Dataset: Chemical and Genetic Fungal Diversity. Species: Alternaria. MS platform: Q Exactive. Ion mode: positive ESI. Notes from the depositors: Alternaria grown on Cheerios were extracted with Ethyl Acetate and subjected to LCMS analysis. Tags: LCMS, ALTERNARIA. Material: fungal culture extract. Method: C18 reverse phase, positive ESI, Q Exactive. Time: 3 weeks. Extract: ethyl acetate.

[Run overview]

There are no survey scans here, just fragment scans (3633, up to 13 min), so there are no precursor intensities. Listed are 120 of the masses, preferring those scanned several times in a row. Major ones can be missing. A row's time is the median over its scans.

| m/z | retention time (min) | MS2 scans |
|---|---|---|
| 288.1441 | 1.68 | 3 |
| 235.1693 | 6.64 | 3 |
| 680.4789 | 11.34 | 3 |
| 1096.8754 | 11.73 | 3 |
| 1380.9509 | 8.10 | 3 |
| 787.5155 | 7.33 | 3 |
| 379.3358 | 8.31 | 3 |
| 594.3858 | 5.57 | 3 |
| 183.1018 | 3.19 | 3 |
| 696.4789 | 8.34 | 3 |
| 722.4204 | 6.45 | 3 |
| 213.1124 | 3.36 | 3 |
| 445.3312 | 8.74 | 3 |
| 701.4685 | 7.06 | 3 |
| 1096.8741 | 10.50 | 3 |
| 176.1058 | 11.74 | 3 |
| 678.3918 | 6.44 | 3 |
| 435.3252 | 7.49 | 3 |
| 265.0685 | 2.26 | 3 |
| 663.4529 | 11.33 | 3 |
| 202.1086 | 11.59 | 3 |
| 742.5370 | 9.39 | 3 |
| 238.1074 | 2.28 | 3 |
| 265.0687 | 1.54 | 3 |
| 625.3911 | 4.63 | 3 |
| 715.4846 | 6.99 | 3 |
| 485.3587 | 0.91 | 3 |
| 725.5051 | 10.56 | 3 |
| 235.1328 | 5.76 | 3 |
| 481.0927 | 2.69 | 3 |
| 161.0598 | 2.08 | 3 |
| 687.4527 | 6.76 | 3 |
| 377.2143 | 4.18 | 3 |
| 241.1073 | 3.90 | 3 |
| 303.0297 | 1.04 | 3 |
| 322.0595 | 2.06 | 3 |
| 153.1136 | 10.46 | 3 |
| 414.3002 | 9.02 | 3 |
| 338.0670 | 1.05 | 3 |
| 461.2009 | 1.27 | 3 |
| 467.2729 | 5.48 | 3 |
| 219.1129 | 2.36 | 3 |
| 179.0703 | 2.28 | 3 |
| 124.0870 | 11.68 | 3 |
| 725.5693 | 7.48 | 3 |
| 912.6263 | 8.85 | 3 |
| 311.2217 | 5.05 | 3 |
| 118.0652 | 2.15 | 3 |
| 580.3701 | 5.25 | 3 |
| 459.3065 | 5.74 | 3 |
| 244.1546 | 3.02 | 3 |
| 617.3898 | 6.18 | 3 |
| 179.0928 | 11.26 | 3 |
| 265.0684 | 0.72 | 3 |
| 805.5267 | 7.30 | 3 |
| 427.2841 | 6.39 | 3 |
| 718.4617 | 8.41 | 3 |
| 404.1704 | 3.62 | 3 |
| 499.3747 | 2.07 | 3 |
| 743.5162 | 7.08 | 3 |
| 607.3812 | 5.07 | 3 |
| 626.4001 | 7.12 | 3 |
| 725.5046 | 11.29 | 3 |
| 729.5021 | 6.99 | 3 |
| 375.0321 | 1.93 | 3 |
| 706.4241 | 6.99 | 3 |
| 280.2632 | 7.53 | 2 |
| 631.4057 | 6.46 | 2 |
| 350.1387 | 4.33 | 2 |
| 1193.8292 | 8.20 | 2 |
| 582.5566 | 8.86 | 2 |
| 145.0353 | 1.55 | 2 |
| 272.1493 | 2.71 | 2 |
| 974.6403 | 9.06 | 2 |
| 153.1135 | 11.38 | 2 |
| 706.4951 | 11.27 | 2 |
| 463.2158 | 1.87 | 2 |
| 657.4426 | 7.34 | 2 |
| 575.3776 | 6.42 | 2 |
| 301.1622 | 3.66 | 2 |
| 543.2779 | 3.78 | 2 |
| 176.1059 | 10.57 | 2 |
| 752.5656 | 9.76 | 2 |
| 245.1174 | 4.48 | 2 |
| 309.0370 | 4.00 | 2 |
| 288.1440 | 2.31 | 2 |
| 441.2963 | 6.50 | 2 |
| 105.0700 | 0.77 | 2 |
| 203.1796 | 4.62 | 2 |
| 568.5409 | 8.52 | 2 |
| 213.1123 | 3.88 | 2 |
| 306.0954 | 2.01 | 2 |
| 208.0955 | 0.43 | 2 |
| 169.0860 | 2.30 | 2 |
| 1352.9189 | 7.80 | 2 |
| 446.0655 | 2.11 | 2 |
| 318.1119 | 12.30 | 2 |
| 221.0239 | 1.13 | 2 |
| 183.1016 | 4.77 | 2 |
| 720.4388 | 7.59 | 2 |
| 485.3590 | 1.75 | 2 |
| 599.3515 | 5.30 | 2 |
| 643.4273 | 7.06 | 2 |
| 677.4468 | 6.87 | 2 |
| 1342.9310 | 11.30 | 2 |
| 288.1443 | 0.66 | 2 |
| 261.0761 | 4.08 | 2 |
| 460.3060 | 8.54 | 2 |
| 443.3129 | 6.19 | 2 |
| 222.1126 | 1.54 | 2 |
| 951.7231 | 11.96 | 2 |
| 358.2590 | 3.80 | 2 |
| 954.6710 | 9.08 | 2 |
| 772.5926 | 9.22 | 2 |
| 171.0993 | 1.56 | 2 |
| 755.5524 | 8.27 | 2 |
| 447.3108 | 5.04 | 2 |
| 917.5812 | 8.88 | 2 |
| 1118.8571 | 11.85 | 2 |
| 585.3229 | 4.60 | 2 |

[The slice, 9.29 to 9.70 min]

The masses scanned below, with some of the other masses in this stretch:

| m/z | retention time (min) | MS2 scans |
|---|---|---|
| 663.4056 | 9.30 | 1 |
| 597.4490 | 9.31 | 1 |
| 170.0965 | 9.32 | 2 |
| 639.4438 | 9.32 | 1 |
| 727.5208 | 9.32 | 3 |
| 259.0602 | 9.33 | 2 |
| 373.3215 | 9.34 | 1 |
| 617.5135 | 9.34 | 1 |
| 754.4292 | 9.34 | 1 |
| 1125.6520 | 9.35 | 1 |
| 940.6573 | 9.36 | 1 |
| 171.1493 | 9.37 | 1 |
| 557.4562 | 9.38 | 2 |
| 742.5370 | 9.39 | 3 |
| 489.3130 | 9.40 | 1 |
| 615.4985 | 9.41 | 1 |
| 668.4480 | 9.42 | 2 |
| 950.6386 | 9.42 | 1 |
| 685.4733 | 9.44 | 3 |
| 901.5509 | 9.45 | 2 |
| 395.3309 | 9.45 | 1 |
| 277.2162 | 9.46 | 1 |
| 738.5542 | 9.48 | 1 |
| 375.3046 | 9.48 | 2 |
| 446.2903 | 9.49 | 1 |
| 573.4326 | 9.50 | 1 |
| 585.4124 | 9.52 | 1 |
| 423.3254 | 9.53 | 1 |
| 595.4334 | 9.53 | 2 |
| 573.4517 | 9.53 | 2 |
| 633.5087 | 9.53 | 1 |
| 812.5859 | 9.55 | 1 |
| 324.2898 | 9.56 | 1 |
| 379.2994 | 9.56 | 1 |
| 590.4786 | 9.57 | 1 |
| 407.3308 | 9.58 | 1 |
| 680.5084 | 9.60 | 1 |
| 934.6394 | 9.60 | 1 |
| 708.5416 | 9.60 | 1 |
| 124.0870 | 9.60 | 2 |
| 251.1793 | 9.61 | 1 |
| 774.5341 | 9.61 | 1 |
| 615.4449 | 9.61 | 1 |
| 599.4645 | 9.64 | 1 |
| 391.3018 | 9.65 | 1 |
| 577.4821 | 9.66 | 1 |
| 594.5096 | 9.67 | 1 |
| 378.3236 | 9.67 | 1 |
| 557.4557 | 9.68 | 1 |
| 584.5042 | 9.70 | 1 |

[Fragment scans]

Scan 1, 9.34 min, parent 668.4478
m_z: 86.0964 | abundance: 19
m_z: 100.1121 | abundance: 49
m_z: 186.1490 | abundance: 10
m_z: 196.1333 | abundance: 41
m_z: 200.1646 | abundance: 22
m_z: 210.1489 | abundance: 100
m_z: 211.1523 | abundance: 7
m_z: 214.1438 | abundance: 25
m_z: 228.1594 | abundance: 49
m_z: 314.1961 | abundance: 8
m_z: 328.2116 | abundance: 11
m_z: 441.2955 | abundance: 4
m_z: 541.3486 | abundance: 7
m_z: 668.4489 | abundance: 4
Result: Ion formula C35H62N3O9+; adduct and structure open. Likely class: Peptidomimetics.
Peak formulas, by exact mass: 86.0964: C5H12N+ | 100.1121: C6H14N+ | 186.1490: C10H20NO2+ | 196.1333: C11H18NO2+ | 200.1646: C11H22NO2+ | 210.1489: C12H20NO2+ | 214.1438: C11H20NO3+ | 228.1594: C12H22NO3+ | 314.1961: C16H28NO5+ | 328.2116: C17H30NO5+ | 541.3486: C28H49N2O8+ | 668.4489: precursor

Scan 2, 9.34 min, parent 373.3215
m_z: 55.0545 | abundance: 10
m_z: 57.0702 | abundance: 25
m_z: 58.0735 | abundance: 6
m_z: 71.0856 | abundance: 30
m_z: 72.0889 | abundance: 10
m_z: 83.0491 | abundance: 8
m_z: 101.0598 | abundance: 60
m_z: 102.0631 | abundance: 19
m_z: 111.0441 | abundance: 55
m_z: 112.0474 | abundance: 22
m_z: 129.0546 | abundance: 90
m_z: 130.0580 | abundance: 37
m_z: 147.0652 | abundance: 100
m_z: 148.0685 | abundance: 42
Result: Fragments with one fitting formula: 129.0546 C6H9O3+, 111.0441 C6H7O2+, 101.0598 C5H9O2+, 83.0491 C5H7O+, 71.0856 C5H11+, 57.0702 C4H9+, 55.0545 C4H7+. No confident formula. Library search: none.

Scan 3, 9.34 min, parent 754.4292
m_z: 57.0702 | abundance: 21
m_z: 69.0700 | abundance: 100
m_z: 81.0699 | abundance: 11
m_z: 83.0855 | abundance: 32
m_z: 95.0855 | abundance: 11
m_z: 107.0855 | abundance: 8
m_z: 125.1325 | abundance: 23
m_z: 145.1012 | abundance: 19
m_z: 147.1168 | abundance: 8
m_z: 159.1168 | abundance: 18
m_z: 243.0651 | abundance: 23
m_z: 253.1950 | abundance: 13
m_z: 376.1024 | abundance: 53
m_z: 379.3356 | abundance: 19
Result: Fragments with one fitting formula: 159.1168 C12H15+, 147.1168 C11H15+, 145.1012 C11H13+, 125.1325 C9H17+, 107.0855 C8H11+, 95.0855 C7H11+, 83.0855 C6H11+, 81.0699 C6H9+, 69.0700 C5H9+, 57.0702 C4H9+. Candidate ion formulas, none certain: C39H65NO11P+ 0.22. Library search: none.

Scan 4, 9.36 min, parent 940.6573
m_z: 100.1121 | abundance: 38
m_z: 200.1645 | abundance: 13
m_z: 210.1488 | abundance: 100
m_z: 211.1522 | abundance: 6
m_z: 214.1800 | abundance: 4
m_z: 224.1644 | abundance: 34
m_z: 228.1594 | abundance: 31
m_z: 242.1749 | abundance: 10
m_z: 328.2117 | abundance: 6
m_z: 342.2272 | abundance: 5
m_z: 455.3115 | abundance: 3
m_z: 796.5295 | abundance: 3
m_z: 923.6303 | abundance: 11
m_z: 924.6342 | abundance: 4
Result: C49H90N5O12+; most likely C49H86N4O12 as [M+NH4]+. No structure assigned. Likely class: Peptidomimetics.
Peak formulas, by exact mass: 100.1121: C6H14N+ | 200.1645: C11H22NO2+ | 210.1488: C12H20NO2+ | 224.1644: C13H22NO2+ | 228.1594: C12H22NO3+ | 242.1749: C13H24NO3+ | 328.2117: C17H30NO5+ | 342.2272: C18H32NO5+ | 923.6303: C49H87N4O12+

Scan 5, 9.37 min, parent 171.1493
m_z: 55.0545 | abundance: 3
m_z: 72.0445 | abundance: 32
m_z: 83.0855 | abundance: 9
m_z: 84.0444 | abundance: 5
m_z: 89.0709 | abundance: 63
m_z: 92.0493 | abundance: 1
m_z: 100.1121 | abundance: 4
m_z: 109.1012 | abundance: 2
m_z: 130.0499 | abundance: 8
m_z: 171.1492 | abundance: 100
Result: C9H19N2O+; most likely C9H18N2O as [M+H]+. No structure assigned.
Chance of each structure for C9H18N2O [M+H]+: 3-Cyclohexyl-1,1-dimethylurea, CN(C)C(=O)NC1CCCCC1, p=0.14 | none of these, p=0.86
Peak formulas, by exact mass: 55.0545: C4H7+ | 72.0445: C3H6NO+ | 83.0855: C6H11+ | 84.0444: C4H6NO+ | 89.0709: C3H9N2O+ | 100.1121: C6H14N+ | 171.1492: precursor

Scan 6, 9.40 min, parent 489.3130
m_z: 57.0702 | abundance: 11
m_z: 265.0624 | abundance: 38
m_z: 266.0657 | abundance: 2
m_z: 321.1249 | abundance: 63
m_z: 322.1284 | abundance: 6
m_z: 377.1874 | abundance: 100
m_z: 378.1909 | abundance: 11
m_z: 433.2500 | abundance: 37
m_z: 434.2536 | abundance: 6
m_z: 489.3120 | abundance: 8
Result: C29H46O4P+; most likely C29H45O4P as [M+H]+. No structure assigned. Likely class: Organic phosphoric acids and derivatives.
Peak formulas, by exact mass: 57.0702: C4H9+ | 265.0624: C13H14O4P+ | 321.1249: C17H22O4P+ | 377.1874: C21H30O4P+ | 433.2500: C25H38O4P+ | 489.3120: precursor

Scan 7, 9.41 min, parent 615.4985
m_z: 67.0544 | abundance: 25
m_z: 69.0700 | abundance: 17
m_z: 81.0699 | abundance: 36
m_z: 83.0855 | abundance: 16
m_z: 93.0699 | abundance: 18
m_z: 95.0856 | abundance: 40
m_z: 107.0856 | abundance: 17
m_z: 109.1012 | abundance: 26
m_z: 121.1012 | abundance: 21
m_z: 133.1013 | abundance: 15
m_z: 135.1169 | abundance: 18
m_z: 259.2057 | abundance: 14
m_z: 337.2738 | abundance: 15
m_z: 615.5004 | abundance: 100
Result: Ion formula C39H67O5+; adduct and structure open. Likely class: Glycerolipids.
Peak formulas, by exact mass: 67.0544: C5H7+ | 69.0700: C5H9+ | 81.0699: C6H9+ | 83.0855: C6H11+ | 93.0699: C7H9+ | 95.0856: C7H11+ | 107.0856: C8H11+ | 109.1012: C8H13+ | 121.1012: C9H13+ | 133.1013: C10H13+ | 135.1169: C10H15+ | 259.2057: C18H27O+ | 337.2738: C21H37O3+ | 615.5004: precursor

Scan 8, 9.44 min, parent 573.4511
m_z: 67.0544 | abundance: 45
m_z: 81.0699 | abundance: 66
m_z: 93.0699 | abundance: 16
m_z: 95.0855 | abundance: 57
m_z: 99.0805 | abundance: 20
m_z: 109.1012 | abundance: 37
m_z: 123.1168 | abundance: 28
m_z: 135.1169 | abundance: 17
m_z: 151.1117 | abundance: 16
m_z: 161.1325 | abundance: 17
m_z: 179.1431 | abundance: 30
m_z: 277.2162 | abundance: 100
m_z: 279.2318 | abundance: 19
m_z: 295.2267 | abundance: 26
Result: Tentative composition C36H61O5+.
Peak formulas, by exact mass: 67.0544: C5H7+ | 81.0699: C6H9+ | 93.0699: C7H9+ | 95.0855: C7H11+ | 99.0805: C6H11O+ | 109.1012: C8H13+ | 123.1168: C9H15+ | 135.1169: C10H15+ | 151.1117: C10H15O+ | 161.1325: C12H17+ | 179.1431: C12H19O+ | 277.2162: C18H29O2+ | 279.2318: C18H31O2+ | 295.2267: C18H31O3+

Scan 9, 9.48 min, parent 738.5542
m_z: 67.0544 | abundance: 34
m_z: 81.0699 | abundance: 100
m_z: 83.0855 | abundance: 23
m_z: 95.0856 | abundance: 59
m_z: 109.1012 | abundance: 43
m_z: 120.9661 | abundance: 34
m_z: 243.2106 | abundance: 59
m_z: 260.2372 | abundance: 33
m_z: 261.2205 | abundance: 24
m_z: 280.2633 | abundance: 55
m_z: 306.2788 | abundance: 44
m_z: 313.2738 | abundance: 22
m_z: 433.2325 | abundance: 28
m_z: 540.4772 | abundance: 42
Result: Fragments with one fitting formula: 109.1012 C8H13+, 95.0856 C7H11+, 83.0855 C6H11+, 81.0699 C6H9+, 67.0544 C5H7+. Candidate ion formulas, none certain: C42H76NO9+ 0.27. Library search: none.

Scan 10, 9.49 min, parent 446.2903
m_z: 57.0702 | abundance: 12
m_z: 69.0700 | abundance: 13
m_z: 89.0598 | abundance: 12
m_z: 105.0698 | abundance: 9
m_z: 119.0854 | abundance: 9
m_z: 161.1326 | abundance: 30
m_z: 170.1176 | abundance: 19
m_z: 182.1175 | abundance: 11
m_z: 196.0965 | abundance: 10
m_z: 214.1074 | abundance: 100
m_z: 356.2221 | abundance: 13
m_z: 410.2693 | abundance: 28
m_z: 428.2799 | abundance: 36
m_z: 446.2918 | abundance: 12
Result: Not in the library, but it fragments like a known compound (CCC(C)c1c(O)c(C(=O)C2C3C(C)CC(C)CC3C=CC2C2(C)OC2C)c(O)n1C) offset by +15.9949 = +O. 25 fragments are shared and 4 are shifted. So [M+H]+ of C26H39NO5. The link is tentative.
Peak formulas, by exact mass: 57.0702: C4H9+ | 69.0700: C5H9+ | 105.0698: C8H9+ | 119.0854: C9H11+ | 161.1326: C12H17+ | 170.1176: C9H16NO2+ | 182.1175: C10H16NO2+ | 196.0965: C10H14NO3+ | 214.1074: C10H16NO4+ | 356.2221: C22H30NO3+ | 410.2693: C26H36NO3+ | 428.2799: C26H38NO4+ | 446.2918: precursor

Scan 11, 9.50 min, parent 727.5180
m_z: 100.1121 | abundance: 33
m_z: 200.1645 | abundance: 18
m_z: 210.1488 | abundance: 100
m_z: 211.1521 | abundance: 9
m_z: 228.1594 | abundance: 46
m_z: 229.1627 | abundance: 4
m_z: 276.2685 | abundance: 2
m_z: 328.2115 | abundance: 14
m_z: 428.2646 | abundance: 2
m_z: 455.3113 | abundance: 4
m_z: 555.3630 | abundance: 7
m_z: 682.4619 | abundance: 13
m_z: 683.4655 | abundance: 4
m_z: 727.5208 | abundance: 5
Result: Tentative composition C38H71N4O9+.
Peak formulas, by exact mass: 100.1121: C6H14N+ | 200.1645: C11H22NO2+ | 210.1488: C12H20NO2+ | 228.1594: C12H22NO3+ | 328.2115: C17H30NO5+ | 455.3113: C24H43N2O6+ | 555.3630: C29H51N2O8+ | 682.4619: C36H64N3O9+ | 727.5208: precursor

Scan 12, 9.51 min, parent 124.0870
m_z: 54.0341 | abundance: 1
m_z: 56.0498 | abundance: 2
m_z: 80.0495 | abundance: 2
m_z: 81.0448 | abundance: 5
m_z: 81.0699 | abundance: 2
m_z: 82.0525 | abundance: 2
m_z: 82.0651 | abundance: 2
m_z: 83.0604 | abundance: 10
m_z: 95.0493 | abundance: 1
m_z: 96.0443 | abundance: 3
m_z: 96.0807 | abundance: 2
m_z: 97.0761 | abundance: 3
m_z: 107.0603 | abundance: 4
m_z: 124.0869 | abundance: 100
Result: Ion formula C6H10N3+; adduct and structure open. Likely class: Diazines.
Peak formulas, by exact mass: 54.0341: C3H4N+ | 56.0498: C3H6N+ | 80.0495: C5H6N+ | 81.0448: C4H5N2+ | 82.0651: C5H8N+ | 83.0604: C4H7N2+ | 97.0761: C5H9N2+ | 107.0603: C6H7N2+ | 124.0869: precursor

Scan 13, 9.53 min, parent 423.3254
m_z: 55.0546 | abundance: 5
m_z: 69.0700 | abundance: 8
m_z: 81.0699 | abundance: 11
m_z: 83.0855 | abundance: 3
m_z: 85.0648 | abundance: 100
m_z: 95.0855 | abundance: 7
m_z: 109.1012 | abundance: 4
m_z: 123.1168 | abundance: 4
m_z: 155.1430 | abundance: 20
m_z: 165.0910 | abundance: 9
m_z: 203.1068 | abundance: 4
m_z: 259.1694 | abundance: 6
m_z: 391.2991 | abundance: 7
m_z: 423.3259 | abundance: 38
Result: Tentative composition C29H43O2+.
Peak formulas, by exact mass: 55.0546: C4H7+ | 69.0700: C5H9+ | 81.0699: C6H9+ | 85.0648: C5H9O+ | 95.0855: C7H11+ | 155.1430: C10H19O+ | 165.0910: C10H13O2+ | 259.1694: C17H23O2+ | 391.2991: C28H39O+ | 423.3259: precursor

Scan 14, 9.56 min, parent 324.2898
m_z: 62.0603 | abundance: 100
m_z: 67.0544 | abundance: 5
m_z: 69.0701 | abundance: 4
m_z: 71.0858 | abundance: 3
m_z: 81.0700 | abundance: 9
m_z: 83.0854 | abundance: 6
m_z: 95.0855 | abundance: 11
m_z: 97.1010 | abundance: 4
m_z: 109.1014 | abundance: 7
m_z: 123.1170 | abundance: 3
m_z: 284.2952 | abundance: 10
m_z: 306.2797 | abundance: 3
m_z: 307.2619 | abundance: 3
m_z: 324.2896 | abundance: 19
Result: Lipid NAE 18:2 (C20H37NO2, [M+H]+); chains and positions are not fixed.
Peak formulas, by exact mass: 62.0603: C2H8NO+ | 67.0544: C5H7+ | 69.0701: C5H9+ | 81.0700: C6H9+ | 83.0854: C6H11+ | 95.0855: C7H11+ | 97.1010: C7H13+ | 109.1014: C8H13+ | 324.2896: precursor

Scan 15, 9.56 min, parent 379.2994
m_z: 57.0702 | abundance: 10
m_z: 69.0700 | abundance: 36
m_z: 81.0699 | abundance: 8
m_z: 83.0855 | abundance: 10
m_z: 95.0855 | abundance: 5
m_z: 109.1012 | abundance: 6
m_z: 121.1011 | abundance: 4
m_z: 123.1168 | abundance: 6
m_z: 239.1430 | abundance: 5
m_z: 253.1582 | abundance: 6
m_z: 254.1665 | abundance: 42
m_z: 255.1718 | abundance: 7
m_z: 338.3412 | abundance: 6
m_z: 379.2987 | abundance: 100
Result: Ion formula C27H39O+; adduct and structure open.
Chance of each structure for C27H38O [M+H]+: CC(C)C(C)C=CC(C)C1CCC2=C3C=CC4=CC(=O)CCC4C3CCC21C (in silico), p=0.10 | none of these, p=0.90
Peak formulas, by exact mass: 57.0702: C4H9+ | 69.0700: C5H9+ | 81.0699: C6H9+ | 83.0855: C6H11+ | 95.0855: C7H11+ | 109.1012: C8H13+ | 121.1011: C9H13+ | 123.1168: C9H15+ | 239.1430: C17H19O+ | 253.1582: C18H21O+ | 254.1665: C18H22O+• | 379.2987: precursor

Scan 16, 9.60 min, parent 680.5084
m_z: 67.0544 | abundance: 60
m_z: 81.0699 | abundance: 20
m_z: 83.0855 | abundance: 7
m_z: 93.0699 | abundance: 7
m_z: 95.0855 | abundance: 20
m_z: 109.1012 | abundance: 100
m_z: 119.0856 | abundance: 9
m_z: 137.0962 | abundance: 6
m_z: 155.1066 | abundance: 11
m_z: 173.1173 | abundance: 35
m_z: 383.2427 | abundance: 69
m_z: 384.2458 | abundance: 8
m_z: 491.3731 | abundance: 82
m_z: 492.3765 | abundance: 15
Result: Tentative composition C39H70NO8+.
Peak formulas, by exact mass: 67.0544: C5H7+ | 81.0699: C6H9+ | 83.0855: C6H11+ | 93.0699: C7H9+ | 95.0855: C7H11+ | 109.1012: C8H13+ | 119.0856: C9H11+ | 137.0962: C9H13O+ | 155.1066: C9H15O2+ | 173.1173: C9H17O3+ | 383.2427: C21H35O6+ | 491.3731: C30H51O5+

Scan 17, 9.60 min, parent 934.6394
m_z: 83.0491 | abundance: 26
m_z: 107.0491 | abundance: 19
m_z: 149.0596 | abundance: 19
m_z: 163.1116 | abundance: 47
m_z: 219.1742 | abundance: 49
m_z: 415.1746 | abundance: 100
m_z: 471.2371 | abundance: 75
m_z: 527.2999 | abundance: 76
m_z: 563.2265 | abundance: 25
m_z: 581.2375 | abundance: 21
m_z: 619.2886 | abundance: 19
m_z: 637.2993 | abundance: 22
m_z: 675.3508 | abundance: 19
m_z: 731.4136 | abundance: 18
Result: [M+NH4]+ of C56H84O10, probably CC(C)(C)c1cc(CCC(=O)OCC(CO)(COC(=O)CCc2cc(C(C)(C)C)c(O)c(C(C)(C)C)c2)COC(=O)CCc2cc(C(C)(C)C)c(O)c(C(C)(C)C)c2)cc(C(C)(C)C)c1O.
Chance of each structure for C56H84O10 [M+NH4]+: CC(C)(C)c1cc(CCC(=O)OCC(CO)(COC(=O)CCc2cc(C(C)(C)C)c(O)c(C(C)(C)C)c2)COC(=O)CCc2cc(C(C)(C)C)c(O)c(C(C)(C)C)c2)cc(C(C)(C)C)c1O, p=0.75 | none of these, p=0.25
Peak formulas, by exact mass: 83.0491: C5H7O+ | 107.0491: C7H7O+ hydroxybenzyl | 149.0596: C9H9O2+ | 163.1116: C11H15O+ | 219.1742: C15H23O+ from *Cc1cc(C(C)(C)C)c(O)c(C(C)(C)C)c1 | 415.1746: C23H27O7+ | 471.2371: C27H35O7+ | 527.2999: C31H43O7+ | 581.2375: C32H37O10+ | 637.2993: C36H45O10+

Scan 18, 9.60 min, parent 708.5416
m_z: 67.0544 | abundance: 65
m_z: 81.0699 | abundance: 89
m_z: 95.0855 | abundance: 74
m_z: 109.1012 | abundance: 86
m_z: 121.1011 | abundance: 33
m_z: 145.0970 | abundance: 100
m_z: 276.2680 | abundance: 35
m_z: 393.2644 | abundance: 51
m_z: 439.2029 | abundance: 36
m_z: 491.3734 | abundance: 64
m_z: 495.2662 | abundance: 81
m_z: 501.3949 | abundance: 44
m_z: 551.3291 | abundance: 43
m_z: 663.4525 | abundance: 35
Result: Tentative composition C41H74NO8+.
Peak formulas, by exact mass: 67.0544: C5H7+ | 81.0699: C6H9+ | 95.0855: C7H11+ | 109.1012: C8H13+ | 121.1011: C9H13+ | 276.2680: C19H34N+ | 393.2644: C23H37O5+ | 491.3734: C30H51O5+ | 501.3949: C32H53O4+

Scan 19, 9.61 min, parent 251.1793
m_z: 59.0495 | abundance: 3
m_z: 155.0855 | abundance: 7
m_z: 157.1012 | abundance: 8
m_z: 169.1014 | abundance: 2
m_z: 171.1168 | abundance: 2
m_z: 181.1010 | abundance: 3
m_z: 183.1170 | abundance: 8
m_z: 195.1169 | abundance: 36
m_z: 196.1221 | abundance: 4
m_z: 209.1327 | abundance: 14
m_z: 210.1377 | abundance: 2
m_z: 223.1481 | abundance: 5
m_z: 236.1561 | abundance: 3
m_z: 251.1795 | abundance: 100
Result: Ion formula C19H23+; adduct and structure open.
Peak formulas, by exact mass: 155.0855: C12H11+ | 157.1012: C12H13+ | 169.1014: C13H13+ | 171.1168: C13H15+ | 181.1010: C14H13+ | 183.1170: C14H15+ | 195.1169: C15H15+ | 209.1327: C16H17+ | 223.1481: C17H19+ | 251.1795: precursor

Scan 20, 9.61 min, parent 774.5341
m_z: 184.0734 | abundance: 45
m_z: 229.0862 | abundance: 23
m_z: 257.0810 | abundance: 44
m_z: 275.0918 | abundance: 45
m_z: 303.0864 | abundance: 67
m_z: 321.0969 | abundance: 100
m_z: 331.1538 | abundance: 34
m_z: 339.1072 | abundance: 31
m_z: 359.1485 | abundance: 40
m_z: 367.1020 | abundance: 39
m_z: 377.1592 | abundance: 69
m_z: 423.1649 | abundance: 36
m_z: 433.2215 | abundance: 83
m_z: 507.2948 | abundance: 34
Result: No confident formula. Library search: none.

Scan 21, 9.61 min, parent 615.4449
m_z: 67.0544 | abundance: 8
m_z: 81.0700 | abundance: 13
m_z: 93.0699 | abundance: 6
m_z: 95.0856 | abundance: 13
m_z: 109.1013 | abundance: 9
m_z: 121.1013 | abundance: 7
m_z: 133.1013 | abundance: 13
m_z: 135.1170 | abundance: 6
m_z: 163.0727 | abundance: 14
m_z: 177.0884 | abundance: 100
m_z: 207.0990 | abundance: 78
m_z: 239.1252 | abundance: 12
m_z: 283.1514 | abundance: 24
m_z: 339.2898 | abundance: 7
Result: Tentative composition C30H59N6O7+.
Peak formulas, by exact mass: 67.0544: C5H7+ | 81.0700: C6H9+ | 93.0699: C7H9+ | 95.0856: C7H11+ | 109.1013: C8H13+ | 121.1013: C9H13+ | 133.1013: C10H13+ | 135.1170: C10H15+ | 163.0727: C6H7N6+ | 177.0884: C7H9N6+ | 207.0990: C8H11N6O+ | 239.1252: C9H15N6O2+ | 283.1514: C11H19N6O3+ | 339.2898: C21H39O3+

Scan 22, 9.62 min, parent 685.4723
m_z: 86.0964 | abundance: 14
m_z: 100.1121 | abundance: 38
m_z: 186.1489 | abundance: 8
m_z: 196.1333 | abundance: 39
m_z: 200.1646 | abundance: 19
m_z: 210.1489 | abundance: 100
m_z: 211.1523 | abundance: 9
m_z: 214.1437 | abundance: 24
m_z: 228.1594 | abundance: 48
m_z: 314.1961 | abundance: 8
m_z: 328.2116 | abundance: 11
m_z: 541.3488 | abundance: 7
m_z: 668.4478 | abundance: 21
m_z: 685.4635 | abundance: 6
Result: C35H65N4O9+; most likely C35H61N3O9 as [M+NH4]+. No structure assigned. Likely class: Peptidomimetics.
Chance of each structure for C35H61N3O9 [M+NH4]+: Enniatin A1, CCC(C)C1C(=O)OC(C(C)C)C(=O)N(C)C(C(C)CC)C(=O)OC(C(C)C)C(=O)N(C)C(C(C)C)C(=O)OC(C(C)C)C(=O)N1C, p=0.10 | CCC(C)C1C(=O)OC(C(C)C)C(=O)N(C)C(CC(C)C)C(=O)OC(C(C)C)C(=O)N(C)C(C(C)C)C(=O)OC(C(C)C)C(=O)N1C, p=0.03 | none of these, p=0.87
Peak formulas, by exact mass: 86.0964: C5H12N+ | 100.1121: C6H14N+ | 186.1489: C10H20NO2+ | 196.1333: C11H18NO2+ | 200.1646: C11H22NO2+ | 210.1489: C12H20NO2+ | 214.1437: C11H20NO3+ | 228.1594: C12H22NO3+ | 314.1961: C16H28NO5+ | 328.2116: C17H30NO5+ | 541.3488: C28H49N2O8+ | 668.4478: C35H62N3O9+

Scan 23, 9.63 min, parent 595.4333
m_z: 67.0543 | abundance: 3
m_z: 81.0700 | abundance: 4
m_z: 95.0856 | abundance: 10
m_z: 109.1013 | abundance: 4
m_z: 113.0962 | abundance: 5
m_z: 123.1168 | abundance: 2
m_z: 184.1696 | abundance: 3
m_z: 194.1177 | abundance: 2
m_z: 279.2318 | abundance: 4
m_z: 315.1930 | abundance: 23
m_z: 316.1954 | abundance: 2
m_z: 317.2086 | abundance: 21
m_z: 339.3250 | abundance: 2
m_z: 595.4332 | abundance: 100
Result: Tentative composition C36H60NaO5+.
Peak formulas, by exact mass: 67.0543: C5H7+ | 81.0700: C6H9+ | 95.0856: C7H11+ | 109.1013: C8H13+ | 113.0962: C7H13O+ | 123.1168: C9H15+ | 279.2318: C18H31O2+ | 315.1930: C18H28NaO3+ | 317.2086: C18H30NaO3+ | 339.3250: C22H43O2+ | 595.4332: precursor

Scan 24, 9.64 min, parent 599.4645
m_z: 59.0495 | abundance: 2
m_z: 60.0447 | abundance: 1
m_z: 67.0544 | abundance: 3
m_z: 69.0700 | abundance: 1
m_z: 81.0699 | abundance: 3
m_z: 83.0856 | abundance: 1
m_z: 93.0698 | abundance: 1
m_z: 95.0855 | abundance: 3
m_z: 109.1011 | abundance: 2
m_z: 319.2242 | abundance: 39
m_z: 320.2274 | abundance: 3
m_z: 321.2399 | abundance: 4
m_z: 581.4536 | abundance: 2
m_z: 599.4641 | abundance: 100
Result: Tentative composition C36H64NaO5+.
Peak formulas, by exact mass: 59.0495: C3H7O+ | 67.0544: C5H7+ | 81.0699: C6H9+ | 95.0855: C7H11+ | 109.1011: C8H13+ | 319.2242: C18H32NaO3+ | 321.2399: C18H34NaO3+ | 599.4641: precursor

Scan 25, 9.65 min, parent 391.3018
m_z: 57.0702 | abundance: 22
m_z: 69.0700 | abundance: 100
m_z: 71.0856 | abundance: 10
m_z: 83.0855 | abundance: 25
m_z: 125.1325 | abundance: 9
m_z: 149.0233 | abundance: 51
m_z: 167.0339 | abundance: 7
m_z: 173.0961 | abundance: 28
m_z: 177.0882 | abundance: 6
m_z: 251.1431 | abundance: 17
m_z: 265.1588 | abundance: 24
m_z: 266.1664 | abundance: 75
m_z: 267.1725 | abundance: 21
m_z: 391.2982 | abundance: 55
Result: Fragments with one fitting formula: 125.1325 C9H17+, 83.0855 C6H11+, 71.0856 C5H11+, 69.0700 C5H9+, 57.0702 C4H9+. No confident formula. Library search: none.

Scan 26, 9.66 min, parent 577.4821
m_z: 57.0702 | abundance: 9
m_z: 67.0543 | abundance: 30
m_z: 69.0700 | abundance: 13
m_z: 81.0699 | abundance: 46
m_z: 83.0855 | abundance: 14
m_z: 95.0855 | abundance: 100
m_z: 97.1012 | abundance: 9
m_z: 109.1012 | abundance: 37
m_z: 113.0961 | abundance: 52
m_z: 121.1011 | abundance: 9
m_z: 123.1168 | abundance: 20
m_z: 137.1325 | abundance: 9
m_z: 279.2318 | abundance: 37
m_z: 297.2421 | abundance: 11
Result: Tentative composition C36H65O5+. Likely class: Glycerolipids. A better scan would help confirm this.
Peak formulas, by exact mass: 57.0702: C4H9+ | 67.0543: C5H7+ | 69.0700: C5H9+ | 81.0699: C6H9+ | 83.0855: C6H11+ | 95.0855: C7H11+ | 97.1012: C7H13+ | 109.1012: C8H13+ | 113.0961: C7H13O+ | 121.1011: C9H13+ | 123.1168: C9H15+ | 137.1325: C10H17+ | 279.2318: C18H31O2+ | 297.2421: C18H33O3+

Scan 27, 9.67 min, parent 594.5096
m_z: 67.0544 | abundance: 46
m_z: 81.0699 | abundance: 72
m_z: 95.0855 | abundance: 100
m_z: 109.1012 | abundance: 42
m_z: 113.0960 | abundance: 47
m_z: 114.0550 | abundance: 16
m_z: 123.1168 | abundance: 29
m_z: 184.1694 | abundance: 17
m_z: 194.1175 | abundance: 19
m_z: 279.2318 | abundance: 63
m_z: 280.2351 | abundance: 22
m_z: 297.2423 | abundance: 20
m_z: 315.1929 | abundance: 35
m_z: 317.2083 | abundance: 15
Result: Tentatively the lipid FA 36:4;O3 (C36H64O5, [M+NH4]+).
Peak formulas, by exact mass: 67.0544: C5H7+ | 81.0699: C6H9+ | 95.0855: C7H11+ | 109.1012: C8H13+ | 113.0960: C7H13O+ | 123.1168: C9H15+ | 184.1694: C11H22NO+ | 194.1175: C11H16NO2+ | 279.2318: C18H31O2+ | 297.2423: C18H33O3+

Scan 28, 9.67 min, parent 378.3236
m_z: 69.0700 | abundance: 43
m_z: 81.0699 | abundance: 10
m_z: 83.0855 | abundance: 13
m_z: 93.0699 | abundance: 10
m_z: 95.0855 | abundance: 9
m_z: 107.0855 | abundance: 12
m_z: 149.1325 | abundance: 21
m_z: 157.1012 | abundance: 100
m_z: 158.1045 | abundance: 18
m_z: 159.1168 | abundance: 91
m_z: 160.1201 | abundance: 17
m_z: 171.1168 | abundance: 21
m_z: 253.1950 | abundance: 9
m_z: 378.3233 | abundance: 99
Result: Tentative composition C28H41+. What was isolated is the M+1 isotope of that ion.

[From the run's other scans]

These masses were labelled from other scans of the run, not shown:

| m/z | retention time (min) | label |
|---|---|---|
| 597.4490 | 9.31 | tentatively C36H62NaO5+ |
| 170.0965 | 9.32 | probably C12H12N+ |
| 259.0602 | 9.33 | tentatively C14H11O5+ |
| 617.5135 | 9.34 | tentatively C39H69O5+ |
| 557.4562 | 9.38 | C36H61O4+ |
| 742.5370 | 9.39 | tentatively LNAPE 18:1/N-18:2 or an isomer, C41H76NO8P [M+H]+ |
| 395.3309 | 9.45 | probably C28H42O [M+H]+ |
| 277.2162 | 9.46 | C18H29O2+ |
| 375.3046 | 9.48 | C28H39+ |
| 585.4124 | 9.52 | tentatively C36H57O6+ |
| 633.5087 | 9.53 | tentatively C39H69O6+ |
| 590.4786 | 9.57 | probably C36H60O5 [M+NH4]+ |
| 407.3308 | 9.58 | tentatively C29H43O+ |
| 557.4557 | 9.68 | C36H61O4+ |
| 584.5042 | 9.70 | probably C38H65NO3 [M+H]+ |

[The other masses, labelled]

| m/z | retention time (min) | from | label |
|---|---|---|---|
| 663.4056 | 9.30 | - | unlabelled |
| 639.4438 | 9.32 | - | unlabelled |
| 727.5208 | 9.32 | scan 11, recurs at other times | tentatively C38H71N4O9+ (perhaps background, or a peak's tail) |
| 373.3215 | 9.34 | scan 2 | unlabelled |
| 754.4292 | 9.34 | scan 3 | unlabelled |
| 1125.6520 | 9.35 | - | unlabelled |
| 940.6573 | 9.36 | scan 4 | probably C49H86N4O12 [M+NH4]+ |
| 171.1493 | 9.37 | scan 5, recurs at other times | probably C9H18N2O [M+H]+ (perhaps background, or a peak's tail) |
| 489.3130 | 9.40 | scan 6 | probably C29H45O4P [M+H]+ |
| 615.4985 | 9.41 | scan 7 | C39H67O5+ |
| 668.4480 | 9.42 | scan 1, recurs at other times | C35H62N3O9+ (perhaps background, or a peak's tail) |
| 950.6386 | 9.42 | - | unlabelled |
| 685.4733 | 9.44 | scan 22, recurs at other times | probably C35H61N3O9 [M+NH4]+ (perhaps background, or a peak's tail) |
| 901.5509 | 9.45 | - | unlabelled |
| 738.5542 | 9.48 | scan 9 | unlabelled |
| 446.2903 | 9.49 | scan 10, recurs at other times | probably C26H39NO5 [M+H]+ (perhaps background, or a peak's tail) |
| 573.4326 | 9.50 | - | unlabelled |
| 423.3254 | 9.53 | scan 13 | tentatively C29H43O2+ |
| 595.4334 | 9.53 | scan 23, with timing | probably [M+Na]+ of the molecule that gives 590.4786 (C36H60O5) |
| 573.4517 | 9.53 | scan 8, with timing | probably [M+H]+ of the molecule that gives 590.4786 (C36H60O5) |
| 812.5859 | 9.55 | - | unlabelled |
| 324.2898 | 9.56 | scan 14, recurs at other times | NAE 18:2, C20H37NO2 [M+H]+ (perhaps background, or a peak's tail) |
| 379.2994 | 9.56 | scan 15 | C27H39O+ |
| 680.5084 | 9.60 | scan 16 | tentatively C39H70NO8+ |
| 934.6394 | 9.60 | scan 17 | likely CC(C)(C)c1cc(CCC(=O)OCC(CO)(COC(=O)CCc2cc(C(C)(C)C)c(O)c(C(C)(C)C)c2)COC(=O)CCc2cc(C(C)(C)C)c(O)c(C(C)(C)C)c2)cc(C(C)(C)C)c1O, C56H84O10 [M+NH4]+, usually a lab contaminant |
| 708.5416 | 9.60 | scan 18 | tentatively C41H74NO8+ |
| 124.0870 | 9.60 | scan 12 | C6H10N3+ |
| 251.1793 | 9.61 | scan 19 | C19H23+ |
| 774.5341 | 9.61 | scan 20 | unlabelled |
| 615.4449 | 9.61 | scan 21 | tentatively C30H59N6O7+ |
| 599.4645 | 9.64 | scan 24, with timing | probably [M+Na]+ of the molecule that gives 594.5096 (tentatively FA 36:4;O3) |
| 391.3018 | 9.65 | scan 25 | unlabelled |
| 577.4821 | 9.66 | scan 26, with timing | probably [M+H]+ of the molecule that gives 594.5096 (tentatively FA 36:4;O3) |
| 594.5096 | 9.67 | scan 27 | tentatively FA 36:4;O3, C36H64O5 [M+NH4]+ |
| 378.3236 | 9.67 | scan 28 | perhaps an isotope peak of C28H41+ |

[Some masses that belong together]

- At 9.57 min, 3 masses probably come from one molecule, C36H60O5: 590.4786 [M+NH4]+, 573.4517 [M+H]+ and 595.4334 [M+Na]+.
- At 9.67 min, 3 masses probably come from one molecule, tentatively FA 36:4;O3 (C36H64O5): 594.5096 [M+NH4]+, 577.4821 [M+H]+ and 599.4645 [M+Na]+.